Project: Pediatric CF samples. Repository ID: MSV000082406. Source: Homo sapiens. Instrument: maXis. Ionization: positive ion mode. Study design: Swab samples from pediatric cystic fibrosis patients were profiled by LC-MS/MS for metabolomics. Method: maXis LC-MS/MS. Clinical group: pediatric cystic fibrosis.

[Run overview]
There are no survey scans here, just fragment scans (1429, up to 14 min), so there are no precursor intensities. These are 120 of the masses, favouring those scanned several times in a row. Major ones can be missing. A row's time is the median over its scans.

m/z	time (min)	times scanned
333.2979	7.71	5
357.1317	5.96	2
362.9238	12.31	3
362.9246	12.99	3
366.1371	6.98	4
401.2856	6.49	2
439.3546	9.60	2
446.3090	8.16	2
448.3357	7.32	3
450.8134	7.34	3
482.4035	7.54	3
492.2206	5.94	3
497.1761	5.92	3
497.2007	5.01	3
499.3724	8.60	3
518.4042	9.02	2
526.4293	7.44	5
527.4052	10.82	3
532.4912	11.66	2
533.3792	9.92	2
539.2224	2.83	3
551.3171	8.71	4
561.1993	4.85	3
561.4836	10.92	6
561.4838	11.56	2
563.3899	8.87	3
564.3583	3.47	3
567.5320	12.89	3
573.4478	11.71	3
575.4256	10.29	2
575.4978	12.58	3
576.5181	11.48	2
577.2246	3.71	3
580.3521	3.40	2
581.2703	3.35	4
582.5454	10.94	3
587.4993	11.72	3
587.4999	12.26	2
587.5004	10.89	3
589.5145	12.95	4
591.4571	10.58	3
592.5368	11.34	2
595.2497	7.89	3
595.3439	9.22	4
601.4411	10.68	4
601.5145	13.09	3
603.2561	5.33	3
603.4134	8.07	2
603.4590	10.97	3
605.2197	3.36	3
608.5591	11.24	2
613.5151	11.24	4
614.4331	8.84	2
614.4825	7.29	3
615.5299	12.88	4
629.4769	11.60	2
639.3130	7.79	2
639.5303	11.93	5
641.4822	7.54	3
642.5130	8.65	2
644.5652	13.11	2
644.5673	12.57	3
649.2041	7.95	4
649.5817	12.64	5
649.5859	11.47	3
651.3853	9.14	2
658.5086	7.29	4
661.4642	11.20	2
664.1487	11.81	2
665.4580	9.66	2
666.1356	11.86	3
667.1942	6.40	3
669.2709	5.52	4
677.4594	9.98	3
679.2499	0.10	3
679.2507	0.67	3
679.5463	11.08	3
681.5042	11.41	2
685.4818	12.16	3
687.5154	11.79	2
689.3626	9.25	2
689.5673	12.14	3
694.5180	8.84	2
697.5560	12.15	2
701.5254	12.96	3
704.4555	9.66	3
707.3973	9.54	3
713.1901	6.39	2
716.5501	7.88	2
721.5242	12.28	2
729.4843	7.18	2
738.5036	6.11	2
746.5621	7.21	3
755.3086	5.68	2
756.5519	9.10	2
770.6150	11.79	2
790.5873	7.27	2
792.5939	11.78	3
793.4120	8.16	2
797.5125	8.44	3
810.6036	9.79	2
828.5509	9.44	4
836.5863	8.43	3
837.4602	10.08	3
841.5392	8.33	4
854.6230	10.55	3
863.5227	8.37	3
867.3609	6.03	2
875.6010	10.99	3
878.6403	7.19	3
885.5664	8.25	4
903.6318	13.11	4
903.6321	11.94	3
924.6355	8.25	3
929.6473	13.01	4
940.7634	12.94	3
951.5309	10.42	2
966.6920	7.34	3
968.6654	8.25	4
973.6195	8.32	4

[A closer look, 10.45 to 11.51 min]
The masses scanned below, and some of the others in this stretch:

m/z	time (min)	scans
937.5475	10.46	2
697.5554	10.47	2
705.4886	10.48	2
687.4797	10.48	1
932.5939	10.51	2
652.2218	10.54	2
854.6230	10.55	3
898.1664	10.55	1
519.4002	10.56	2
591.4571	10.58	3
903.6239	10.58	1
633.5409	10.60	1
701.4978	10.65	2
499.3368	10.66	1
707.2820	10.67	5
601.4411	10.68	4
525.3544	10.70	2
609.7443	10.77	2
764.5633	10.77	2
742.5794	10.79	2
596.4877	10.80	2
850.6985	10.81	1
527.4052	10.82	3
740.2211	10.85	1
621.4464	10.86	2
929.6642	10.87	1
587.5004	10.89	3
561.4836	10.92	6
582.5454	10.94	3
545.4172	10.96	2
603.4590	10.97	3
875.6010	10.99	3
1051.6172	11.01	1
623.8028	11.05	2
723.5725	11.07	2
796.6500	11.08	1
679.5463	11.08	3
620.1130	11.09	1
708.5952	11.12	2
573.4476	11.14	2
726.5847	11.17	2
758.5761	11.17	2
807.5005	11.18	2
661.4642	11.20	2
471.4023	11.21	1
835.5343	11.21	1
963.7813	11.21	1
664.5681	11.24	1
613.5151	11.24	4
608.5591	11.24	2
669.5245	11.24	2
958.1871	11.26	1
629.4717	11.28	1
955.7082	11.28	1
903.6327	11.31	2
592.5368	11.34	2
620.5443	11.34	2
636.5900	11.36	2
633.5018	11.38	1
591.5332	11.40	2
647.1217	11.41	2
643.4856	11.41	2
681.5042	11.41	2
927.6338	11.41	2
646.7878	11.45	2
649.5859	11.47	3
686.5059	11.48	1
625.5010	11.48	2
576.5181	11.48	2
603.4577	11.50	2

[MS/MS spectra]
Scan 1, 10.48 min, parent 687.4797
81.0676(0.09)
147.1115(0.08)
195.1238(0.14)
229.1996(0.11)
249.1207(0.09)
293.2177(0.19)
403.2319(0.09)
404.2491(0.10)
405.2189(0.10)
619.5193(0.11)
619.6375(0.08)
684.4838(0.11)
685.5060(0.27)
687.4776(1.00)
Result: No annotation.

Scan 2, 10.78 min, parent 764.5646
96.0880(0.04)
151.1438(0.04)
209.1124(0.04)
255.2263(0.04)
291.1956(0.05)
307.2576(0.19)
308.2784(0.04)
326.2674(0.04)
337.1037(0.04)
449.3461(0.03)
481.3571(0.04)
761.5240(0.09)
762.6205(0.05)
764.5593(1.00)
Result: The ion is C42H79NNaO9+. This ion alone may not settle the call.

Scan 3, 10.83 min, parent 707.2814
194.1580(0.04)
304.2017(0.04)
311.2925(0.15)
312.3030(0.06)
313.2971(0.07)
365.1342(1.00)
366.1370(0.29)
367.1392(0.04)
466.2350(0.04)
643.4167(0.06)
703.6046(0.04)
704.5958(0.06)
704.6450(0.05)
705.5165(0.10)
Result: Tentative composition C40H44NaO10+.
Fragment ions:
365.1342 = C20H22NaO5+

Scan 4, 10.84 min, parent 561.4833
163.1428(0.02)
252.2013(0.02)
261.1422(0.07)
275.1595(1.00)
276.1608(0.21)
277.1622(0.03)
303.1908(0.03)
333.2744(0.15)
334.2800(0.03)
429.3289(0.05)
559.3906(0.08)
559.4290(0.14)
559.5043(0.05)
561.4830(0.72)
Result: Ion C34H66NaO4+, likely [M+Na]+ of C34H66O4; structure open. This scan alone may not settle the call.
Fragment ions:
333.2744 = C20H38NaO2+
561.4830 = C34H66NaO4+ (precursor)
Candidates for C34H66O4 [M+Na]+, with the chance of each:
0.05 9-tetradecanoyloxyicosanoic acid, CCCCCCCCCCCCCC(=O)OC(CCCCCCCCCCC)CCCCCCCC(=O)O
0.04 5-tetradecanoyloxyicosanoic acid, CCCCCCCCCCCCCCCC(CCCC(=O)O)OC(=O)CCCCCCCCCCCCC
0.03 3-tetradecanoyloxybutyl hexadecanoate, CCCCCCCCCCCCCCCC(=O)OCCC(C)OC(=O)CCCCCCCCCCCCC
0.03 10-tetradecanoyloxyicosanoic acid, CCCCCCCCCCCCCC(=O)OC(CCCCCCCCCC)CCCCCCCCC(=O)O
0.03 2-tetradecanoyloxyicosanoic acid, CCCCCCCCCCCCCCCCCCC(OC(=O)CCCCCCCCCCCCC)C(=O)O
0.82 other

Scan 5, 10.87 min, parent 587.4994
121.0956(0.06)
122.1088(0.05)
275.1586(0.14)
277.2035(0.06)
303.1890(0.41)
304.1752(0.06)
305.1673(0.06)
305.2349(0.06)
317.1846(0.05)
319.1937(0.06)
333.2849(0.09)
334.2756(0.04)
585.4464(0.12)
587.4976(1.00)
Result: Tentative composition C36H68NaO4+. This ion alone may not settle the call.

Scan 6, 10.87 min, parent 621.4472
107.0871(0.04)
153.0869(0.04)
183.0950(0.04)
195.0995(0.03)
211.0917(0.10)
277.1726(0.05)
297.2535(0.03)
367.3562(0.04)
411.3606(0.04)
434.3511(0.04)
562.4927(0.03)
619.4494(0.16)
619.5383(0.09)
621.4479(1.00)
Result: Tentative composition C38H62NaO5+. This ion alone may not settle the call.

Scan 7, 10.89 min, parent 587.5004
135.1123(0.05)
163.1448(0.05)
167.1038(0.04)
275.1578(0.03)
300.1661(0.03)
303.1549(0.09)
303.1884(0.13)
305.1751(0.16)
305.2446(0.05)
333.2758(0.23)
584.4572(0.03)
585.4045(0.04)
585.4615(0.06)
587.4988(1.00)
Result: Tentative composition C36H68NaO4+.

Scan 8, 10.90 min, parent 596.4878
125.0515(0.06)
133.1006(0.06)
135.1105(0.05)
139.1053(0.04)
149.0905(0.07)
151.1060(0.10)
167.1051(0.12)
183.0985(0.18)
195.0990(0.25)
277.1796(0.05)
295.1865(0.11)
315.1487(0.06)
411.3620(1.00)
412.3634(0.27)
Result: Tentative composition C35H66NO6+. This scan alone may not settle the call. Some main peaks are unassigned, so the spectrum may be mixed.

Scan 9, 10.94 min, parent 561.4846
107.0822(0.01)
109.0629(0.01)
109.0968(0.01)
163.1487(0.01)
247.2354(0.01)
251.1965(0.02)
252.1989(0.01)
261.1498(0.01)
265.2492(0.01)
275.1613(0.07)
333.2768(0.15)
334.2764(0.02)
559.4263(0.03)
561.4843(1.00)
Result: Ion C34H66NaO4+, likely [M+Na]+ of C34H66O4; structure open. This scan alone may not settle the call.
Fragment ions:
109.0629 = C5H10NaO+
251.1965 = C14H28NaO2+
265.2492 = C16H34NaO+
333.2768 = C20H38NaO2+
561.4843 = C34H66NaO4+ (precursor)
Candidates for C34H66O4 [M+Na]+, with the chance of each:
0.05 9-tetradecanoyloxyicosanoic acid, CCCCCCCCCCCCCC(=O)OC(CCCCCCCCCCC)CCCCCCCC(=O)O
0.04 5-tetradecanoyloxyicosanoic acid, CCCCCCCCCCCCCCCC(CCCC(=O)O)OC(=O)CCCCCCCCCCCCC
0.03 3-tetradecanoyloxybutyl hexadecanoate, CCCCCCCCCCCCCCCC(=O)OCCC(C)OC(=O)CCCCCCCCCCCCC
0.03 10-tetradecanoyloxyicosanoic acid, CCCCCCCCCCCCCC(=O)OC(CCCCCCCCCC)CCCCCCCCC(=O)O
0.03 2-tetradecanoyloxyicosanoic acid, CCCCCCCCCCCCCCCCCCC(OC(=O)CCCCCCCCCCCCC)C(=O)O
0.82 other

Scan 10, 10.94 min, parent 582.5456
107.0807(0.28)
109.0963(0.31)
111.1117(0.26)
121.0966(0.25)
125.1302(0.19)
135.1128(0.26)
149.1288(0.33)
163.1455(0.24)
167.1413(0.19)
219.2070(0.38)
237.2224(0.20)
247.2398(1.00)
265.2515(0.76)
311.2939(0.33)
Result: Tentative composition C36H72NO4+. Some main peaks are unassigned, so the spectrum may be mixed.

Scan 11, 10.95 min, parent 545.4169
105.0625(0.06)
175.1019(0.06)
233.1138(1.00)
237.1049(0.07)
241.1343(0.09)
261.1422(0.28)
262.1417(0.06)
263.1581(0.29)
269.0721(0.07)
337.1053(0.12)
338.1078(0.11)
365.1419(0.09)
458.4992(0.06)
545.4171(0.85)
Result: Ion C32H58NaO5+, likely [M+Na]+ of C32H58O5; structure open. This scan alone may not settle the call.
Fragment ions:
233.1138 = C12H18NaO3+
545.4171 = C32H58NaO5+ (precursor)

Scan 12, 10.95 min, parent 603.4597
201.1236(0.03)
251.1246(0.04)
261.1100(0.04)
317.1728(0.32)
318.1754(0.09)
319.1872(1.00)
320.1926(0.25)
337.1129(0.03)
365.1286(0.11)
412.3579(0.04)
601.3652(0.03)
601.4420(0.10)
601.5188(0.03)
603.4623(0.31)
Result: Tentative composition C35H64NaO6+.
Fragment ions:
251.1246 = C12H20NaO4+
319.1872 = C17H28NaO4+
603.4623 = C35H64NaO6+ (precursor)
Candidates for C35H64O6 [M+Na]+, with the chance of each:
0.04 Longifolicin, CCCCCCCCCCCCCCC(O)C1CCC(C(O)CCC(O)CCCCCCCC2=CC(C)OC2=O)O1
0.04 Murisolin, CCCCCCCCCCCCC(O)C1CCC(C(O)CCCCCCCCCCC(O)CC2=CC(C)OC2=O)O1
0.03 Corossoline, CCCCCCCCCCCCC(O)C1CCC(C(O)CCCCC(O)CCCCCCCC2=CC(C)OC2=O)O1
0.89 other

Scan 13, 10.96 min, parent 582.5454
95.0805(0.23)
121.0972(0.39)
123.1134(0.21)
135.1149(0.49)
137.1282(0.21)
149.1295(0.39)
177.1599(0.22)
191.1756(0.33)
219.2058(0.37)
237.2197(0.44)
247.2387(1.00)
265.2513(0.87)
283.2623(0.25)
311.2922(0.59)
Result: The ion is C36H72NO4+. Some main peaks are unassigned, so the spectrum may be mixed.

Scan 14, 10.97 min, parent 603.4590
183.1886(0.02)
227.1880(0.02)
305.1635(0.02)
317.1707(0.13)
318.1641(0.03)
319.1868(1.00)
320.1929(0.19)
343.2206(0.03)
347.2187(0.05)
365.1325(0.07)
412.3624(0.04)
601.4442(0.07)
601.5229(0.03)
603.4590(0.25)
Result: Tentative composition C35H64NaO6+.
Fragment ions:
317.1707 = C17H26NaO4+
319.1868 = C17H28NaO4+
347.2187 = C19H32NaO4+
603.4590 = C35H64NaO6+ (precursor)
Candidates for C35H64O6 [M+Na]+, with the chance of each:
0.04 Longifolicin, CCCCCCCCCCCCCCC(O)C1CCC(C(O)CCC(O)CCCCCCCC2=CC(C)OC2=O)O1
0.04 Murisolin, CCCCCCCCCCCCC(O)C1CCC(C(O)CCCCCCCCCCC(O)CC2=CC(C)OC2=O)O1
0.03 Corossoline, CCCCCCCCCCCCC(O)C1CCC(C(O)CCCCC(O)CCCCCCCC2=CC(C)OC2=O)O1
0.89 other

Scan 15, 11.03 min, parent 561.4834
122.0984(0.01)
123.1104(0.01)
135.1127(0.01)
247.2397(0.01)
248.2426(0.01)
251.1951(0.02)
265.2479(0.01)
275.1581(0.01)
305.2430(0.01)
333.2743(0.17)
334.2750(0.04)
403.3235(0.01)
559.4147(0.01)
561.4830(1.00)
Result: Ion C34H66NaO4+, likely [M+Na]+ of C34H66O4; structure open. Likely class: Fatty Acyls.
Fragment ions:
333.2743 = C20H38NaO2+
561.4830 = C34H66NaO4+ (precursor)
Candidates for C34H66O4 [M+Na]+, with the chance of each:
0.06 9-tetradecanoyloxyicosanoic acid, CCCCCCCCCCCCCC(=O)OC(CCCCCCCCCCC)CCCCCCCC(=O)O
0.05 5-tetradecanoyloxyicosanoic acid, CCCCCCCCCCCCCCCC(CCCC(=O)O)OC(=O)CCCCCCCCCCCCC
0.04 3-tetradecanoyloxybutyl hexadecanoate, CCCCCCCCCCCCCCCC(=O)OCCC(C)OC(=O)CCCCCCCCCCCCC
0.04 10-tetradecanoyloxyicosanoic acid, CCCCCCCCCCCCCC(=O)OC(CCCCCCCCCC)CCCCCCCCC(=O)O
0.04 2-tetradecanoyloxyicosanoic acid, CCCCCCCCCCCCCCCCCCC(OC(=O)CCCCCCCCCCCCC)C(=O)O
0.77 other

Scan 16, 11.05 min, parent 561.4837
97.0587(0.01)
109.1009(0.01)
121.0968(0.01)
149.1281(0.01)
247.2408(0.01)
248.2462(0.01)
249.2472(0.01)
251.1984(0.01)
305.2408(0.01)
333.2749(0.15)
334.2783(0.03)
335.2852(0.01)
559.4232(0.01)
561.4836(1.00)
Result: Ion C34H66NaO4+, likely [M+Na]+ of C34H66O4; structure open.
Fragment ions:
247.2408 = C18H31+
251.1984 = C14H28NaO2+
333.2749 = C20H38NaO2+
561.4836 = C34H66NaO4+ (precursor)
Candidates for C34H66O4 [M+Na]+, with the chance of each:
0.06 9-tetradecanoyloxyicosanoic acid, CCCCCCCCCCCCCC(=O)OC(CCCCCCCCCCC)CCCCCCCC(=O)O
0.05 5-tetradecanoyloxyicosanoic acid, CCCCCCCCCCCCCCCC(CCCC(=O)O)OC(=O)CCCCCCCCCCCCC
0.04 3-tetradecanoyloxybutyl hexadecanoate, CCCCCCCCCCCCCCCC(=O)OCCC(C)OC(=O)CCCCCCCCCCCCC
0.04 10-tetradecanoyloxyicosanoic acid, CCCCCCCCCCCCCC(=O)OC(CCCCCCCCCC)CCCCCCCCC(=O)O
0.04 2-tetradecanoyloxyicosanoic acid, CCCCCCCCCCCCCCCCCCC(OC(=O)CCCCCCCCCCCCC)C(=O)O
0.77 other

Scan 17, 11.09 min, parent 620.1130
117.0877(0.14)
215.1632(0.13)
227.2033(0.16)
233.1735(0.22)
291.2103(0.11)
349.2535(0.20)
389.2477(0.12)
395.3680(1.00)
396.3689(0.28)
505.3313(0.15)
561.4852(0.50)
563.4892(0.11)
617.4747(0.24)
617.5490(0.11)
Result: Unassigned.

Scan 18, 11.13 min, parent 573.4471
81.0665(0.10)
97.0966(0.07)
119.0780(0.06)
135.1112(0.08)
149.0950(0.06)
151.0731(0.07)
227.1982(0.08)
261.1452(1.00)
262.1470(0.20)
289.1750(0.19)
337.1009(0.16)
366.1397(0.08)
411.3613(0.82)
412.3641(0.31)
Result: Tentative composition C36H61O5+. This scan alone may not settle the call. Some main peaks are unassigned, so the spectrum may be mixed.

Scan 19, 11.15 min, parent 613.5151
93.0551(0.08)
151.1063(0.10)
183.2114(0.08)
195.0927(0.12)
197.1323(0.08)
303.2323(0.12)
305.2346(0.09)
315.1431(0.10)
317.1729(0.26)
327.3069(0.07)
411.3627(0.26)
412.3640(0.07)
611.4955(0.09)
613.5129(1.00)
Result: The ion is C38H70NaO4+. This scan alone may not settle the call.

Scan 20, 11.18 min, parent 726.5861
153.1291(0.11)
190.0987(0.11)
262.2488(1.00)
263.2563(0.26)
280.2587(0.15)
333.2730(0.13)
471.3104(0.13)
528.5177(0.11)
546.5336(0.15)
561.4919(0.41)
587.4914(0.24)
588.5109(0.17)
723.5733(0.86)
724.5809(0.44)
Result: The ion is C42H80NO8+. This scan alone may not settle the call. Some main peaks are unassigned, so the spectrum may be mixed.

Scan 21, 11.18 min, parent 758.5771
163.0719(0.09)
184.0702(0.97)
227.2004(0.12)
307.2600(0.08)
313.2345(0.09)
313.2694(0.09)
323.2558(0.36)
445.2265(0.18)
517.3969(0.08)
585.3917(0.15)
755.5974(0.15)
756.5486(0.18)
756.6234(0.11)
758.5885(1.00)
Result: No annotation.

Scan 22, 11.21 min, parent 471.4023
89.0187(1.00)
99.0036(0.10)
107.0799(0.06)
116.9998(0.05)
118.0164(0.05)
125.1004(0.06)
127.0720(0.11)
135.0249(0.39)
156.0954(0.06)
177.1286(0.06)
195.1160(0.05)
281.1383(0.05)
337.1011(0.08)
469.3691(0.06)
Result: Tentative composition C28H55O5+. This ion alone may not settle the call. Some main peaks are unassigned, so the spectrum may be mixed.

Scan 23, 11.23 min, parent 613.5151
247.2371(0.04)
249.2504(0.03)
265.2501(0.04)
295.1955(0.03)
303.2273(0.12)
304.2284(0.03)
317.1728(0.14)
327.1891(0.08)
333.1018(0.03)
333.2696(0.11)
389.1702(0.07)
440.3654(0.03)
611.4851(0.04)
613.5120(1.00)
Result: Tentative composition C38H70NaO4+. This scan alone may not settle the call.

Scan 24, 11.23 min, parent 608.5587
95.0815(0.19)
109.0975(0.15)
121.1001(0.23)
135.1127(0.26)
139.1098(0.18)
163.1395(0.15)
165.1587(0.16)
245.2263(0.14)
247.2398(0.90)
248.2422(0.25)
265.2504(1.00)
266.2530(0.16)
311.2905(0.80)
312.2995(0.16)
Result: The ion is C38H74NO4+. Some main peaks are unassigned, so the spectrum may be mixed.

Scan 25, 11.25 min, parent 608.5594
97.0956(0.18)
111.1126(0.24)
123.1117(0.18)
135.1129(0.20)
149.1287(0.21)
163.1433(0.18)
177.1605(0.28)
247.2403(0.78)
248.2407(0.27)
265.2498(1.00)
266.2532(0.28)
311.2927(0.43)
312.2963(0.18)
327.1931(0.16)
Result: The ion is C38H74NO4+. Some main peaks are unassigned, so the spectrum may be mixed.

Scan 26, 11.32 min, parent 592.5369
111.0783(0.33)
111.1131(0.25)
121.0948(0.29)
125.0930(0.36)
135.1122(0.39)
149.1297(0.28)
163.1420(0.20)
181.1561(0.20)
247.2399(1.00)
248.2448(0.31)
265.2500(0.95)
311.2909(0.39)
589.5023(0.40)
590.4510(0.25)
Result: Low-mass fragments fit 135.1122 C5H15N2O2+.

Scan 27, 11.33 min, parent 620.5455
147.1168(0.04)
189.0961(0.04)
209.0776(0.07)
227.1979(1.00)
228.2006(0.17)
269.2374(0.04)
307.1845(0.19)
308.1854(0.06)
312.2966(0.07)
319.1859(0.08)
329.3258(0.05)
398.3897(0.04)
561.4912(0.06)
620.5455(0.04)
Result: Tentative composition C35H74NO7+. This scan alone may not settle the call. Some main peaks are unassigned, so the spectrum may be mixed.

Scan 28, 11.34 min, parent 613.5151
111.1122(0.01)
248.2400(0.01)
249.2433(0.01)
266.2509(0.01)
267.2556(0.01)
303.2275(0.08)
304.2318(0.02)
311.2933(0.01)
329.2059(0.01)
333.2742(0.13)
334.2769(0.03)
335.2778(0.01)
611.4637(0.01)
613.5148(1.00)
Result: Ion C38H70NaO4+, likely [M+Na]+ of C38H70O4; structure open. Likely class: Fatty Acyls.
Fragment ions:
303.2275 = C18H32NaO2+
311.2933 = C20H39O2+
333.2742 = C20H38NaO2+
613.5148 = C38H70NaO4+ (precursor)
Candidates for C38H70O4 [M+Na]+, with the chance of each:
0.14 CCCCCCCCC=CCCCCCCCCCC(=O)OC(CC=CCCCCCCCC(=O)O)CCCCCC
0.09 FAHFA 38:2, CCCCCCCCC=CCCCCCCCCCC(=O)OC(C=CCCCCCCCC)CCCCCCC(=O)O
0.08 9-[(9Z,12Z)-octadeca-9,12-dienoyl]oxyicosanoic acid, CCCCCC=CCC=CCCCCCCCC(=O)OC(CCCCCCCCCCC)CCCCCCCC(=O)O
0.07 14-[(9Z,12Z)-octadeca-9,12-dienoyl]oxyicosanoic acid, CCCCCC=CCC=CCCCCCCCC(=O)OC(CCCCCC)CCCCCCCCCCCCC(=O)O
0.06 10-[(9Z,12Z)-octadeca-9,12-dienoyl]oxyicosanoic acid, CCCCCC=CCC=CCCCCCCCC(=O)OC(CCCCCCCCCC)CCCCCCCCC(=O)O
0.56 other

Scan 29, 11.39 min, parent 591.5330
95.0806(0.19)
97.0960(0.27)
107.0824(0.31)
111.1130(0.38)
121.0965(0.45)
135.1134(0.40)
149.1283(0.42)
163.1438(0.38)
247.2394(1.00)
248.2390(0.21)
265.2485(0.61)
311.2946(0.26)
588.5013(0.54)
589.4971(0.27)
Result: Tentative composition C38H71O4+. This scan alone may not settle the call. Some main peaks are unassigned, so the spectrum may be mixed.

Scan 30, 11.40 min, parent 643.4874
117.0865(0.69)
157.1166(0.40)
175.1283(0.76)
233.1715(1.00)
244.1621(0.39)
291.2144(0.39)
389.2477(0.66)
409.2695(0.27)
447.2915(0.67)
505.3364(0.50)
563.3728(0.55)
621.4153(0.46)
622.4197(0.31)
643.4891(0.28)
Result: Tentative composition C38H68NaO6+. This scan alone may not settle the call. Some main peaks are unassigned, so the spectrum may be mixed.

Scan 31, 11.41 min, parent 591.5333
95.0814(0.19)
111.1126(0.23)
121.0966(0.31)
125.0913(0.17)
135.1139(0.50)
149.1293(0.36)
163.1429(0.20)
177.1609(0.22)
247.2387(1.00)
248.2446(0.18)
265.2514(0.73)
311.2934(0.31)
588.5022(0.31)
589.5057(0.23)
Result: The ion is C38H71O4+. This ion alone may not settle the call. Some main peaks are unassigned, so the spectrum may be mixed.

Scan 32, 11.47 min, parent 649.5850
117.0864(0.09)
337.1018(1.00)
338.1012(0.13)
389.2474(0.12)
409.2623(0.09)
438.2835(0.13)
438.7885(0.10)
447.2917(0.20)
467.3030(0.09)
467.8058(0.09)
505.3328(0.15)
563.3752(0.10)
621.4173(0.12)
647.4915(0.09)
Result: Tentative composition C40H77N2O4+. This ion alone may not settle the call.

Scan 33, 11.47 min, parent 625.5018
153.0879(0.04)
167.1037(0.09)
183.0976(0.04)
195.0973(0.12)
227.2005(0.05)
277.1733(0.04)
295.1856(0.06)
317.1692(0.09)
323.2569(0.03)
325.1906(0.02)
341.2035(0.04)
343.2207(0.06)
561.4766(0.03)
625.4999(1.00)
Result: Tentative composition C35H70NaO7+. This ion alone may not settle the call.

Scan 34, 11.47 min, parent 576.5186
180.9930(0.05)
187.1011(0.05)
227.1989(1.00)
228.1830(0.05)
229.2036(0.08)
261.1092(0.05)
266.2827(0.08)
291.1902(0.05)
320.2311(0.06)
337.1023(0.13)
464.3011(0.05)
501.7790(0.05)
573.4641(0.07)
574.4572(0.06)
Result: [M+NH4]+ of C33H66O6; a weak lead is 2-[2-[2-(2-tridecoxyethoxy)ethoxy]ethoxy]ethyl dodecanoate, CCCCCCCCCCCCCOCCOCCOCCOCCOC(=O)CCCCCCCCCCC or something close to it. This scan alone may not settle the call.
Fragment ions:
227.1989 = C14H27O2+
266.2827 = C18H36N+

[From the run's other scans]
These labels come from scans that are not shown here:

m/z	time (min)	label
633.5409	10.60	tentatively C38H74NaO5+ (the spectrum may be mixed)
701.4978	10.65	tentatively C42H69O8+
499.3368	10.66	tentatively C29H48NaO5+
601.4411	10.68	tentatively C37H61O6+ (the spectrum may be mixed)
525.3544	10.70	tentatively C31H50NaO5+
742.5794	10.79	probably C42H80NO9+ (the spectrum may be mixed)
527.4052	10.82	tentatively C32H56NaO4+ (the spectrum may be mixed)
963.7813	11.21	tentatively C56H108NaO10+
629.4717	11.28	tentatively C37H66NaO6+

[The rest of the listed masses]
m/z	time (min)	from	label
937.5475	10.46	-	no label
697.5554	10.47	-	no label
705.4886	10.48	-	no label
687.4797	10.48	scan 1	no label
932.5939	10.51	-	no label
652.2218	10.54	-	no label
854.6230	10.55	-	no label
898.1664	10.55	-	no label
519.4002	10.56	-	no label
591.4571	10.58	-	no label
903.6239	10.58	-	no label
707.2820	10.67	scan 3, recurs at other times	tentatively C40H44NaO10+ (perhaps background, or a peak's tail)
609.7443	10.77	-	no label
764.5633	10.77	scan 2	probably C42H79NNaO9+
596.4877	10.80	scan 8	tentatively C35H66NO6+ (the spectrum may be mixed)
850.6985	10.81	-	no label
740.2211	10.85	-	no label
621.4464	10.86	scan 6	tentatively C38H62NaO5+
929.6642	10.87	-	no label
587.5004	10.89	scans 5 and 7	tentatively C36H68NaO4+
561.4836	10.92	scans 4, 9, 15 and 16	probably C34H66O4 [M+Na]+
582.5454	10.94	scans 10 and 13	tentatively C36H72NO4+ (the spectrum may be mixed)
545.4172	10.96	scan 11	probably C32H58O5 [M+Na]+
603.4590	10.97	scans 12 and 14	tentatively C35H64NaO6+
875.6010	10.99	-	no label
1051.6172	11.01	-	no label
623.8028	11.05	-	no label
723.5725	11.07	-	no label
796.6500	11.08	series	likely an ethoxylated polymer, one of a series 44.026 Da apart in neutral mass
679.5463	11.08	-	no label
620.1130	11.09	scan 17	no label
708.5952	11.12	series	likely an ethoxylated polymer, one of a series 44.026 Da apart in neutral mass
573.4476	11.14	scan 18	tentatively C36H61O5+ (the spectrum may be mixed)
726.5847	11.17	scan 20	probably C42H80NO8+ (the spectrum may be mixed)
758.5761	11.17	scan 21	no label
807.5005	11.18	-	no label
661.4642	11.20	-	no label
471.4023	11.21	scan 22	tentatively C28H55O5+ (the spectrum may be mixed)
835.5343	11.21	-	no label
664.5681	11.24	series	likely an ethoxylated polymer, one of a series 44.026 Da apart in neutral mass
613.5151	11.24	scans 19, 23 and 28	probably C38H70O4 [M+Na]+
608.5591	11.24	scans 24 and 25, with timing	probably [M+NH4]+ of the molecule that gives 613.5151 (C38H70O4)
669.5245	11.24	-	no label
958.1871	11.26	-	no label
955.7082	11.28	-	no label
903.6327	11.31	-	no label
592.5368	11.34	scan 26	no label
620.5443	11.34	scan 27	tentatively C35H74NO7+ (the spectrum may be mixed), in a PEG-type series, so probably a contaminant
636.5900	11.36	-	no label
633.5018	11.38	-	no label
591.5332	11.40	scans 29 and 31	tentatively C38H71O4+ (the spectrum may be mixed)
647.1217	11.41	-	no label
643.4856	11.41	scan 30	tentatively C38H68NaO6+ (the spectrum may be mixed)
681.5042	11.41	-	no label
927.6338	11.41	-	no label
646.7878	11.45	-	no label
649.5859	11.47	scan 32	tentatively C40H77N2O4+
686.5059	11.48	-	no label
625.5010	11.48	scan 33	tentatively C35H70NaO7+
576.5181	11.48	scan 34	tentatively 2-[2-[2-(2-tridecoxyethoxy)ethoxy]ethoxy]ethyl dodecanoate or an isomer, C33H66O6 [M+NH4]+, usually a lab contaminant
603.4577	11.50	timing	probably [M+2Na-H]+ of the molecule that gives 576.5181 (C33H66O6), usually a lab contaminant

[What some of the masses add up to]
- At 11.24 min, 2 masses probably come from one molecule, C38H70O4: 613.5151 [M+Na]+ and 608.5591 [M+NH4]+.
- At 11.48 min, 2 masses probably come from one molecule, tentatively 2-[2-[2-(2-tridecoxyethoxy)ethoxy]ethoxy]ethyl dodecanoate or an isomer (C33H66O6), usually a lab contaminant: 576.5181 [M+NH4]+ and 603.4577 [M+2Na-H]+.